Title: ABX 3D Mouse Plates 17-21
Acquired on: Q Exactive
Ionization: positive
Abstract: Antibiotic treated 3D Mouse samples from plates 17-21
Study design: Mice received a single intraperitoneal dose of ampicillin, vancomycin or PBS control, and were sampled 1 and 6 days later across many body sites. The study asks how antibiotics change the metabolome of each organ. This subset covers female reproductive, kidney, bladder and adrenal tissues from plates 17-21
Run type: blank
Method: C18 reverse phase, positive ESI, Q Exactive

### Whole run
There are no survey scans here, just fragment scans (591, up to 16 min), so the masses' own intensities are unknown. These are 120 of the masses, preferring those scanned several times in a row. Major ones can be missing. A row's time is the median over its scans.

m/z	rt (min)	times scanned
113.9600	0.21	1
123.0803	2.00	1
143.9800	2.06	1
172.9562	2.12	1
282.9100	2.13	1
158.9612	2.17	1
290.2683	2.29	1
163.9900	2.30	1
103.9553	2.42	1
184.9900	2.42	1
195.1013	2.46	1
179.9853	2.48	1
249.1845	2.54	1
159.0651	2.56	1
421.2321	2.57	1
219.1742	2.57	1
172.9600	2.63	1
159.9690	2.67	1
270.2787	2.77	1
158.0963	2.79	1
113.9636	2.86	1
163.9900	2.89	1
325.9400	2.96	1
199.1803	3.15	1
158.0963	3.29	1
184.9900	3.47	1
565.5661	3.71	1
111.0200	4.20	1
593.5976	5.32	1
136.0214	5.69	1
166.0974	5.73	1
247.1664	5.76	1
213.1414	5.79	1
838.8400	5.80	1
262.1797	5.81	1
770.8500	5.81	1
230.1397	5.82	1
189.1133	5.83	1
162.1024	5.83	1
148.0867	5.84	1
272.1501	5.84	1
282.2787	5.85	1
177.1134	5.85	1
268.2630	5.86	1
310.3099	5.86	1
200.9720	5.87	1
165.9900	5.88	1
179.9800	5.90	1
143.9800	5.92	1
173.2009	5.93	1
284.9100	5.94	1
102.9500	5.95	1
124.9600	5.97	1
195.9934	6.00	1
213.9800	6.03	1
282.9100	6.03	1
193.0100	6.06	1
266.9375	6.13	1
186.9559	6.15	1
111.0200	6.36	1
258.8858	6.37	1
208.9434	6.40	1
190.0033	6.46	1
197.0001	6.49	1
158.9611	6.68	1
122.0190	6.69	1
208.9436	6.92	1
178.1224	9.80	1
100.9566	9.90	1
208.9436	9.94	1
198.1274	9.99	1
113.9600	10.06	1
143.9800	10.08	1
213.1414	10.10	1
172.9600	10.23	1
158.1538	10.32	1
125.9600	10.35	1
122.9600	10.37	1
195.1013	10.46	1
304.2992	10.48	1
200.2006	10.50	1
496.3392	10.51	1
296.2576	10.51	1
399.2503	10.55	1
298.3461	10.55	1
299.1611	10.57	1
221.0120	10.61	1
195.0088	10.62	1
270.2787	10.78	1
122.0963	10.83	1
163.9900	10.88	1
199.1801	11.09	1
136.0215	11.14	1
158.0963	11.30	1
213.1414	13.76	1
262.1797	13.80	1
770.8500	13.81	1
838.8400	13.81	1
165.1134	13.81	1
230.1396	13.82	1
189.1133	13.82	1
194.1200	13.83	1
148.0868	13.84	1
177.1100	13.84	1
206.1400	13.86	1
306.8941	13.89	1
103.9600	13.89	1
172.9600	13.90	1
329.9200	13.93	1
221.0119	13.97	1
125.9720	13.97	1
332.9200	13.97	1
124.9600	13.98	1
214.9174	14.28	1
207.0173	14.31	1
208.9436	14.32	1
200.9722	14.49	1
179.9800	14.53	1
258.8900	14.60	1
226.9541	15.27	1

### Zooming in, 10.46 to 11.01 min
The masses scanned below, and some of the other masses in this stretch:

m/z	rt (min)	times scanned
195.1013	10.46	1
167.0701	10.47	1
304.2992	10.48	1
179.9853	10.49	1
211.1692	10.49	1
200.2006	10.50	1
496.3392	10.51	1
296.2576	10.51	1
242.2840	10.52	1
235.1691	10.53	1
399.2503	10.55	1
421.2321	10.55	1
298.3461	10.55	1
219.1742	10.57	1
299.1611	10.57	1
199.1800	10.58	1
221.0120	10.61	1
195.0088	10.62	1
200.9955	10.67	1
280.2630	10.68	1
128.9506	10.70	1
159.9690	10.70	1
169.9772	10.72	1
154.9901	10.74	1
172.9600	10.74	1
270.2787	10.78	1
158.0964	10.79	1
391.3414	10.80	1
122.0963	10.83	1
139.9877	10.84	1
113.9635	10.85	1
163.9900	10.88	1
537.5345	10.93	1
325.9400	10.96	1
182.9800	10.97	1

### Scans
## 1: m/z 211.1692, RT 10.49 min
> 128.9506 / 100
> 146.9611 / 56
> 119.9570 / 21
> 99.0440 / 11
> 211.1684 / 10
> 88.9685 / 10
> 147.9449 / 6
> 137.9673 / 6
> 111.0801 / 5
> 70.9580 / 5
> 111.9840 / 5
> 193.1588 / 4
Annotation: The ion is C13H23O2+. A better scan would help confirm this. Much of the strong signal is not assigned to this ion.

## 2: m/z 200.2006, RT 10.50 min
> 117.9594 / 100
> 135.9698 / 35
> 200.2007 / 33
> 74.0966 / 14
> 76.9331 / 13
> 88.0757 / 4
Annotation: Ion C12H26NO+, likely [M+H]+ of C12H25NO; structure open. Much of the strong signal is not assigned to this ion.

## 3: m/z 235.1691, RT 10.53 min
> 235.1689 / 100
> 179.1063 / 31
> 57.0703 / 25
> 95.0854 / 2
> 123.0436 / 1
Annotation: Tentatively 3,5-Ditert-butyl-4-hydroxybenzaldehyde, CC(C)(C)c1cc(C=O)cc(C(C)(C)C)c1O or a related isomer (C15H22O2, [M+H]+).
Peak formulas, by exact mass:
  57.0703: C4H9+ loss of C11H14O2
  95.0854: C7H11+ loss of C8H12O2
  123.0436: C7H7O2+ loss of C8H16
  179.1063: C11H15O2+ loss of C4H8
  235.1689: precursor
Candidates for C15H22O2 [M+H]+, with the chance of each:
  3,5-Ditert-butyl-4-hydroxybenzaldehyde, CC(C)(C)c1cc(C=O)cc(C(C)(C)C)c1O 0.44
  3,5-Di-tert-butylsalicylaldehyde, CC(C)(C)c1cc(C=O)c(O)c(C(C)(C)C)c1 0.06
  not listed 0.50

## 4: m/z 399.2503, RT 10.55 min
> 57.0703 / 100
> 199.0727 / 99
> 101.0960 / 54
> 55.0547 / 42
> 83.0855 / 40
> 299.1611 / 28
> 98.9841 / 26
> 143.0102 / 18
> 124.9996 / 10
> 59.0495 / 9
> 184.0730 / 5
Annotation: [M+H]+ of C18H39O7P: Tri(butoxyethyl)phosphate, CCCCOCCOP(=O)(OCCOCCCC)OCCOCCCC, or an isomer much like it.
Peak formulas, by exact mass:
  55.0547: C4H7+
  57.0703: C4H9+
  59.0495: C3H7O+
  83.0855: C6H11+
  98.9841: H4O4P+
  101.0960: C6H13O+
  124.9996: C2H6O4P+
  143.0102: C2H8O5P+
  199.0727: C6H16O5P+
  299.1611: C12H28O6P+ loss of C6H12O
Candidates for C18H39O7P [M+H]+, with the chance of each:
  Tri(butoxyethyl)phosphate, CCCCOCCOP(=O)(OCCOCCCC)OCCOCCCC 0.48
  not listed 0.52

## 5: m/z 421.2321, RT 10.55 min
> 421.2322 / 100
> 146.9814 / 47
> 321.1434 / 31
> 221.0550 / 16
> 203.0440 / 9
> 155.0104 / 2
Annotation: Appears at about the same time as scan 4, and the two masses fit one molecule, C18H39O7P, as [M+H]+ there and [M+Na]+ here. That would make the ion C18H39NaO7P+.
Peak formulas, by exact mass:
  146.9814: C2H5NaO4P+
  203.0440: C6H13NaO4P+
  221.0550: C6H15NaO5P+
  321.1434: C12H27NaO6P+ loss of C6H12O
  421.2322: precursor
Candidates for C18H39O7P [M+Na]+, with the chance of each:
  Tri(butoxyethyl)phosphate, CCCCOCCOP(=O)(OCCOCCCC)OCCOCCCC 0.10
  not listed 0.90

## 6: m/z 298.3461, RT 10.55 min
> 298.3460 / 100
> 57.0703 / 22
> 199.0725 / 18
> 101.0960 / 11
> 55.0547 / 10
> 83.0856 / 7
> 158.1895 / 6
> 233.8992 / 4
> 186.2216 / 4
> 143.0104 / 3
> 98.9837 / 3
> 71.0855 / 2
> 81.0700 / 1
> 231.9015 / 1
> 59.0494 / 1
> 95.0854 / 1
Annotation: Best ion formula, uncertain: C20H44N+. A better scan would help confirm this.
Peak formulas, by exact mass:
  55.0547: C4H7+
  57.0703: C4H9+
  71.0855: C5H11+
  83.0856: C6H11+
  158.1895: C10H24N+ loss of C10H20
  186.2216: C12H28N+ loss of C8H16
  298.3460: precursor

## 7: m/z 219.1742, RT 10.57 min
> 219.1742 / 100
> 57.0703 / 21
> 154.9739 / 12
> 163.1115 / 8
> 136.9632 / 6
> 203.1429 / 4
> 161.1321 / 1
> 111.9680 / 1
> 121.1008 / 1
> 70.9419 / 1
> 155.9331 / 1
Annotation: Ion C15H23O+, likely [M+H]+ of C15H22O; structure open.
Peak formulas, by exact mass:
  57.0703: C4H9+ loss of C11H14O
  121.1008: C9H13+ loss of C6H10O
  161.1321: C12H17+ loss of C3H6O
  163.1115: C11H15O+ loss of C4H8
  203.1429: C14H19O+ loss of CH4
  219.1742: precursor
Candidates for C15H22O [M+H]+, with the chance of each:
  3,5-Di-tert-butylbenzaldehyde, CC(C)(C)c1cc(C=O)cc(C(C)(C)C)c1 0.22
  C=C1C=C(C(C)(C)C)C(=O)C(C(C)(C)C)=C1 0.10
  not listed 0.68

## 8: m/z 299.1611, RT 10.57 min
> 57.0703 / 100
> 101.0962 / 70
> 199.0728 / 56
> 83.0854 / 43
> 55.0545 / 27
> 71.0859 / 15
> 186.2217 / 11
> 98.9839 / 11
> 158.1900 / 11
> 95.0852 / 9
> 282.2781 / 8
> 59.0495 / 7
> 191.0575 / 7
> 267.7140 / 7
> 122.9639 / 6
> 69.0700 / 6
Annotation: Formula C12H27O6P, ion [M+H]+. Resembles Bis(2-butoxyethyl) hydrogen phosphate (CCCCOCCOP(=O)(O)OCCOCCCC) but not peak for peak; possibly an isomer.
Peak formulas, by exact mass:
  55.0545: C4H7+
  57.0703: C4H9+
  59.0495: C3H7O+
  83.0854: C6H11+
  98.9839: H4O4P+
  101.0962: C6H13O+ loss of C6H15O5P
  199.0728: C6H16O5P+ loss of C6H12O

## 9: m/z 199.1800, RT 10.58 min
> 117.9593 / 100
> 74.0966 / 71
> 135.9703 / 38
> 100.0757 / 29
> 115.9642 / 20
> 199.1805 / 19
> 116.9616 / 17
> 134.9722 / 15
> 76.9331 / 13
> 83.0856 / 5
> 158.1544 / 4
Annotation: Ion C11H23N2O+, likely [M+H]+ of C11H22N2O; structure open. Much of the strong signal is not assigned to this ion.

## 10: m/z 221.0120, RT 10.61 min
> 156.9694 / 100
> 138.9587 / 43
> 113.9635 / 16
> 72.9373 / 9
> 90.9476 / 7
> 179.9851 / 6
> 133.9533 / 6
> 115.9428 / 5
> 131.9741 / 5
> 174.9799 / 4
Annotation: Likely inorganic or metal-containing ion.

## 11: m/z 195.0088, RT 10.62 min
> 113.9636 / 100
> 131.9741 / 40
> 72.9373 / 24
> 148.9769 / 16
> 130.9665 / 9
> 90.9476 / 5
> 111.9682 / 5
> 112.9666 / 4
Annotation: Likely inorganic or metal-containing ion.

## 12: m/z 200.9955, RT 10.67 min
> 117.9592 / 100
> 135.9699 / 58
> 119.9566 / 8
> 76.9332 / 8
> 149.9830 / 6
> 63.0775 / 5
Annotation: Likely inorganic or metal-containing ion.

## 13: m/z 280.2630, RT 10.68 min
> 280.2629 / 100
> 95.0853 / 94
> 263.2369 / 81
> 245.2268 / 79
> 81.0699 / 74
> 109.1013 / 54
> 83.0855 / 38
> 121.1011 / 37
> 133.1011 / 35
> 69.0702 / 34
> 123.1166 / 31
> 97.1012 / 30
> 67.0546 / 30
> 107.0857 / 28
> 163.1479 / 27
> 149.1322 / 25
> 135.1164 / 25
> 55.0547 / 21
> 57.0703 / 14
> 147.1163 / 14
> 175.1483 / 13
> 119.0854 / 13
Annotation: The ion is C18H34NO+.
Peak formulas, by exact mass:
  55.0547: C4H7+
  57.0703: C4H9+
  67.0546: C5H7+
  69.0702: C5H9+
  81.0699: C6H9+ loss of C12H25NO
  83.0855: C6H11+ loss of C12H23NO
  95.0853: C7H11+ loss of C11H23NO
  97.1012: C7H13+ loss of C11H21NO
  107.0857: C8H11+ loss of C10H23NO
  109.1013: C8H13+ loss of C10H21NO
  119.0854: C9H11+
  121.1011: C9H13+ loss of C9H21NO
  123.1166: C9H15+ loss of C9H19NO
  133.1011: C10H13+
  135.1164: C10H15+ loss of C8H19NO
  147.1163: C11H15+
  149.1322: C11H17+ loss of C7H17NO
  163.1479: C12H19+ loss of C6H15NO
  245.2268: C18H29+ loss of H2O + NH3
  263.2369: C18H31O+ loss of NH3
  280.2629: precursor

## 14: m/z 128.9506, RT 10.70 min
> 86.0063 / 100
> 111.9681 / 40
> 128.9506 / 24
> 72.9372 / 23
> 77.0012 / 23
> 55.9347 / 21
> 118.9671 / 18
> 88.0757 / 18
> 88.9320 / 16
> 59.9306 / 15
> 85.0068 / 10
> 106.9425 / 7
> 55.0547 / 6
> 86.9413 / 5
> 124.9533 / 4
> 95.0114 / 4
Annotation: Not annotated.

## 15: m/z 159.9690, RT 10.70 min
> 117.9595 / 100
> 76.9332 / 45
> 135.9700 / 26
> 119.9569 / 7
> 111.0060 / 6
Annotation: Likely inorganic or metal-containing ion.

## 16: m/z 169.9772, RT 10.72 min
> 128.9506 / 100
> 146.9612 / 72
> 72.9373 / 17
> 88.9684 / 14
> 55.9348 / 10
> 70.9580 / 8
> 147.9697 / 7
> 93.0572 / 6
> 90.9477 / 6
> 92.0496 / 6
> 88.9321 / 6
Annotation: Likely inorganic or metal-containing ion.

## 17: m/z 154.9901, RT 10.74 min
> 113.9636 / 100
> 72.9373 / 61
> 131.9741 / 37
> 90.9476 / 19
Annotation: Likely inorganic or metal-containing ion.

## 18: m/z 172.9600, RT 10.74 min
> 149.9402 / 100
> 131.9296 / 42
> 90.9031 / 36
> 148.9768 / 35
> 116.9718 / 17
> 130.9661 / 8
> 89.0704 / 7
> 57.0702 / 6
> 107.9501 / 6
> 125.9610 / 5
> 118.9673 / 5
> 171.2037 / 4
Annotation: Likely inorganic or metal-containing ion.

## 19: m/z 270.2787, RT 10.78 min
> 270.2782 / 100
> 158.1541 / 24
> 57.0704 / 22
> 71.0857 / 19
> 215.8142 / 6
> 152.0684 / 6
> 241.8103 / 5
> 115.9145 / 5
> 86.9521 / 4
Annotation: Ion C17H36NO+, likely [M+H]+ of C17H35NO; structure open.
Peak formulas, by exact mass:
  57.0704: C4H9+
  71.0857: C5H11+ loss of C12H25NO
  158.1541: C9H20NO+ loss of C8H16
  270.2782: precursor
Candidates for C17H35NO [M+H]+, with the chance of each:
  N,N-bis(2-ethylhexyl)formamide, CCCCC(CC)CN(C=O)CC(CC)CCCC 0.17
  N,N-dioctylformamide, CCCCCCCCN(C=O)CCCCCCCC 0.06
  N-octylnonanamide, CCCCCCCCNC(=O)CCCCCCCC 0.04
  not listed 0.73

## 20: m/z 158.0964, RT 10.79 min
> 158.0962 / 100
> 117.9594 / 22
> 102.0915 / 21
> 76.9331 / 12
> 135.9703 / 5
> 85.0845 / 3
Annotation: Likely inorganic or metal-containing ion. A better scan would help confirm this.

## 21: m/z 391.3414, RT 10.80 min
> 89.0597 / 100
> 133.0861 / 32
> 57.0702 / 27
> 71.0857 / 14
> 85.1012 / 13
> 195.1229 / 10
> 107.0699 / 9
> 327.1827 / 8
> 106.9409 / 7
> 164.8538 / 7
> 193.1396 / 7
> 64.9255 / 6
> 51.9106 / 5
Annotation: Tentatively 2-[2-[2-(2-tetradecoxyethoxy)ethoxy]ethoxy]ethanol, CCCCCCCCCCCCCCOCCOCCOCCOCCO or a related isomer (C22H46O5, [M+H]+).
Peak formulas, by exact mass:
  57.0702: C4H9+
  71.0857: C5H11+
  85.1012: C6H13+
  107.0699: C4H11O3+
  195.1229: C8H19O5+ loss of C14H28
Candidates for C22H46O5 [M+H]+, with the chance of each:
  2-[2-[2-(2-tetradecoxyethoxy)ethoxy]ethoxy]ethanol, CCCCCCCCCCCCCCOCCOCCOCCOCCO 0.40
  not listed 0.60

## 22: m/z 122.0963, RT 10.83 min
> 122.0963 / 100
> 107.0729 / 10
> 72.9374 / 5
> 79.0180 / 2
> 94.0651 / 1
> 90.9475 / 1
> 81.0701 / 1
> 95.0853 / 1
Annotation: [M+H]+ of C8H11N; best candidate, uncertain: N,N-Dimethylaniline, CN(C)c1ccccc1.
Peak formulas, by exact mass:
  81.0701: C6H9+ loss of C2H3N
  94.0651: C6H8N+ loss of C2H4
  95.0853: C7H11+ loss of HCN
  107.0729: C7H9N+•
  122.0963: precursor
Candidates for C8H11N [M+H]+, with the chance of each:
  N,N-Dimethylaniline, CN(C)c1ccccc1 0.61
  2,4,6-Trimethylpyridine, Cc1cc(C)nc(C)c1 0.10
  5-ethyl-2-methylidene-1H-pyridine, C=C1C=CC(CC)=CN1 0.06
  not listed 0.23

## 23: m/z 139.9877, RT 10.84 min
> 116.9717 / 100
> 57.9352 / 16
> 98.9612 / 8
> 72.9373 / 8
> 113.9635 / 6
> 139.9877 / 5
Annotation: Likely inorganic or metal-containing ion.

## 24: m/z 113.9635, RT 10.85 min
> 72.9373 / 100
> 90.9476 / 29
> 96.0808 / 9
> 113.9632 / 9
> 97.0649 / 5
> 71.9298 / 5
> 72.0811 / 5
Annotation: Reads as iron adduct ion (FeC2H4NO+).

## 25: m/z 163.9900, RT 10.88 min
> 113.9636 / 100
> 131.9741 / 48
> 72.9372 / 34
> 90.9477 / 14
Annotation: Likely inorganic or metal-containing ion.

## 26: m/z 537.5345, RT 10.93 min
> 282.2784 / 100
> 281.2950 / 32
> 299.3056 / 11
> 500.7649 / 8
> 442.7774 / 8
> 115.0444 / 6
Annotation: Tentatively N-[2-(hexadecanoylamino)ethyl]hexadecanamide, CCCCCCCCCCCCCCCC(=O)NCCNC(=O)CCCCCCCCCCCCCCC or a related isomer (C34H68N2O2, [M+H]+). Class: Fatty Acyls.
Peak formulas, by exact mass:
  281.2950: C18H37N2+
  282.2784: C18H36NO+
  299.3056: C18H39N2O+
Candidates for C34H68N2O2 [M+H]+, with the chance of each:
  N-[2-(hexadecanoylamino)ethyl]hexadecanamide, CCCCCCCCCCCCCCCC(=O)NCCNC(=O)CCCCCCCCCCCCCCC 0.42
  2-hexyl-N-[2-(2-hexyldecanoylamino)ethyl]decanamide, CCCCCCCCC(CCCCCC)C(=O)NCCNC(=O)C(CCCCCC)CCCCCCCC 0.04
  not listed 0.54

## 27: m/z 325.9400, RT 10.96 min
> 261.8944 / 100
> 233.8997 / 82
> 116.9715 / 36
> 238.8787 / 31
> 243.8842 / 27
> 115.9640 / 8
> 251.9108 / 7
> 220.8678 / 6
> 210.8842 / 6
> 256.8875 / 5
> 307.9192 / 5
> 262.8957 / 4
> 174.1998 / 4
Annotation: Likely inorganic or metal-containing ion.

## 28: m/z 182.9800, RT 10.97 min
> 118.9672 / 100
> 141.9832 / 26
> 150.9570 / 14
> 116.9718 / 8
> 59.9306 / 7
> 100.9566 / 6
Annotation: Likely inorganic or metal-containing ion.

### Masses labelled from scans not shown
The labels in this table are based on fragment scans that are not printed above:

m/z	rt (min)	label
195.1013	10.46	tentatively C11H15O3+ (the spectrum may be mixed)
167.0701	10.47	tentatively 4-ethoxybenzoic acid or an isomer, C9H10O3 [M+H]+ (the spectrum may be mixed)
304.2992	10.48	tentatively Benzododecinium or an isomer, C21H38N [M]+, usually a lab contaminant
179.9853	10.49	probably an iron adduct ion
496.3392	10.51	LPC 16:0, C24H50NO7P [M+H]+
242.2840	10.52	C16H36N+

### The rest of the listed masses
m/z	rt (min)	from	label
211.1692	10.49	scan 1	probably C13H23O2+ (the spectrum may be mixed)
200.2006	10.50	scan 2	probably C12H25NO [M+H]+ (the spectrum may be mixed)
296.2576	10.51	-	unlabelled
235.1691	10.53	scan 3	tentatively 3,5-Ditert-butyl-4-hydroxybenzaldehyde or an isomer, C15H22O2 [M+H]+, usually a lab contaminant
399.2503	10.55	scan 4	Tri(butoxyethyl)phosphate or an isomer, C18H39O7P [M+H]+, usually a lab contaminant
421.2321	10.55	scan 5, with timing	probably [M+Na]+ of the molecule that gives 399.2503 (Tri(butoxyethyl)phosphate or an isomer), usually a lab contaminant
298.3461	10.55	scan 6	tentatively C20H44N+
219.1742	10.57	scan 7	probably C15H22O [M+H]+
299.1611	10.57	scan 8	tentatively Bis(2-butoxyethyl) hydrogen phosphate or an isomer, C12H27O6P [M+H]+, usually a lab contaminant
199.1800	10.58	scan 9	probably C11H22N2O [M+H]+ (the spectrum may be mixed)
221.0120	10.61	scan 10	probably an inorganic or metal-containing ion
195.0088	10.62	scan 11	probably an inorganic or metal-containing ion
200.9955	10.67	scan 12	probably an inorganic or metal-containing ion
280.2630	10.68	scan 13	C18H34NO+
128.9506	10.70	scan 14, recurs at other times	unlabelled (perhaps background, or a peak's tail)
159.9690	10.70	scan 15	probably an inorganic or metal-containing ion
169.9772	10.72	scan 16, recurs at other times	probably an inorganic or metal-containing ion (perhaps background, or a peak's tail)
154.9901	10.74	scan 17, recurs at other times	probably an inorganic or metal-containing ion (perhaps background, or a peak's tail)
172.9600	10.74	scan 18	probably an inorganic or metal-containing ion
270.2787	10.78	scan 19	probably C17H35NO [M+H]+
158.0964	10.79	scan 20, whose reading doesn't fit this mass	unlabelled
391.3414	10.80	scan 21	tentatively 2-[2-[2-(2-tetradecoxyethoxy)ethoxy]ethoxy]ethanol or an isomer, C22H46O5 [M+H]+, usually a lab contaminant
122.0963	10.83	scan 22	tentatively N,N-Dimethylaniline, C8H11N [M+H]+, usually a lab contaminant
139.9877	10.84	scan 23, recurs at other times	probably an inorganic or metal-containing ion (perhaps background, or a peak's tail)
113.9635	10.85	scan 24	probably an iron adduct ion
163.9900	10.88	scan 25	probably an inorganic or metal-containing ion
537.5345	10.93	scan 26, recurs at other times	tentatively N-[2-(hexadecanoylamino)ethyl]hexadecanamide or an isomer, C34H68N2O2 [M+H]+, usually a lab contaminant (perhaps background, or a peak's tail)
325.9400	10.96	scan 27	probably an inorganic or metal-containing ion
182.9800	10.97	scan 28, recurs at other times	probably an inorganic or metal-containing ion (perhaps background, or a peak's tail)

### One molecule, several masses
- At 10.55 min, 2 masses probably come from one molecule, Tri(butoxyethyl)phosphate or an isomer (C18H39O7P), usually a lab contaminant: 399.2503 [M+H]+ and 421.2321 [M+Na]+.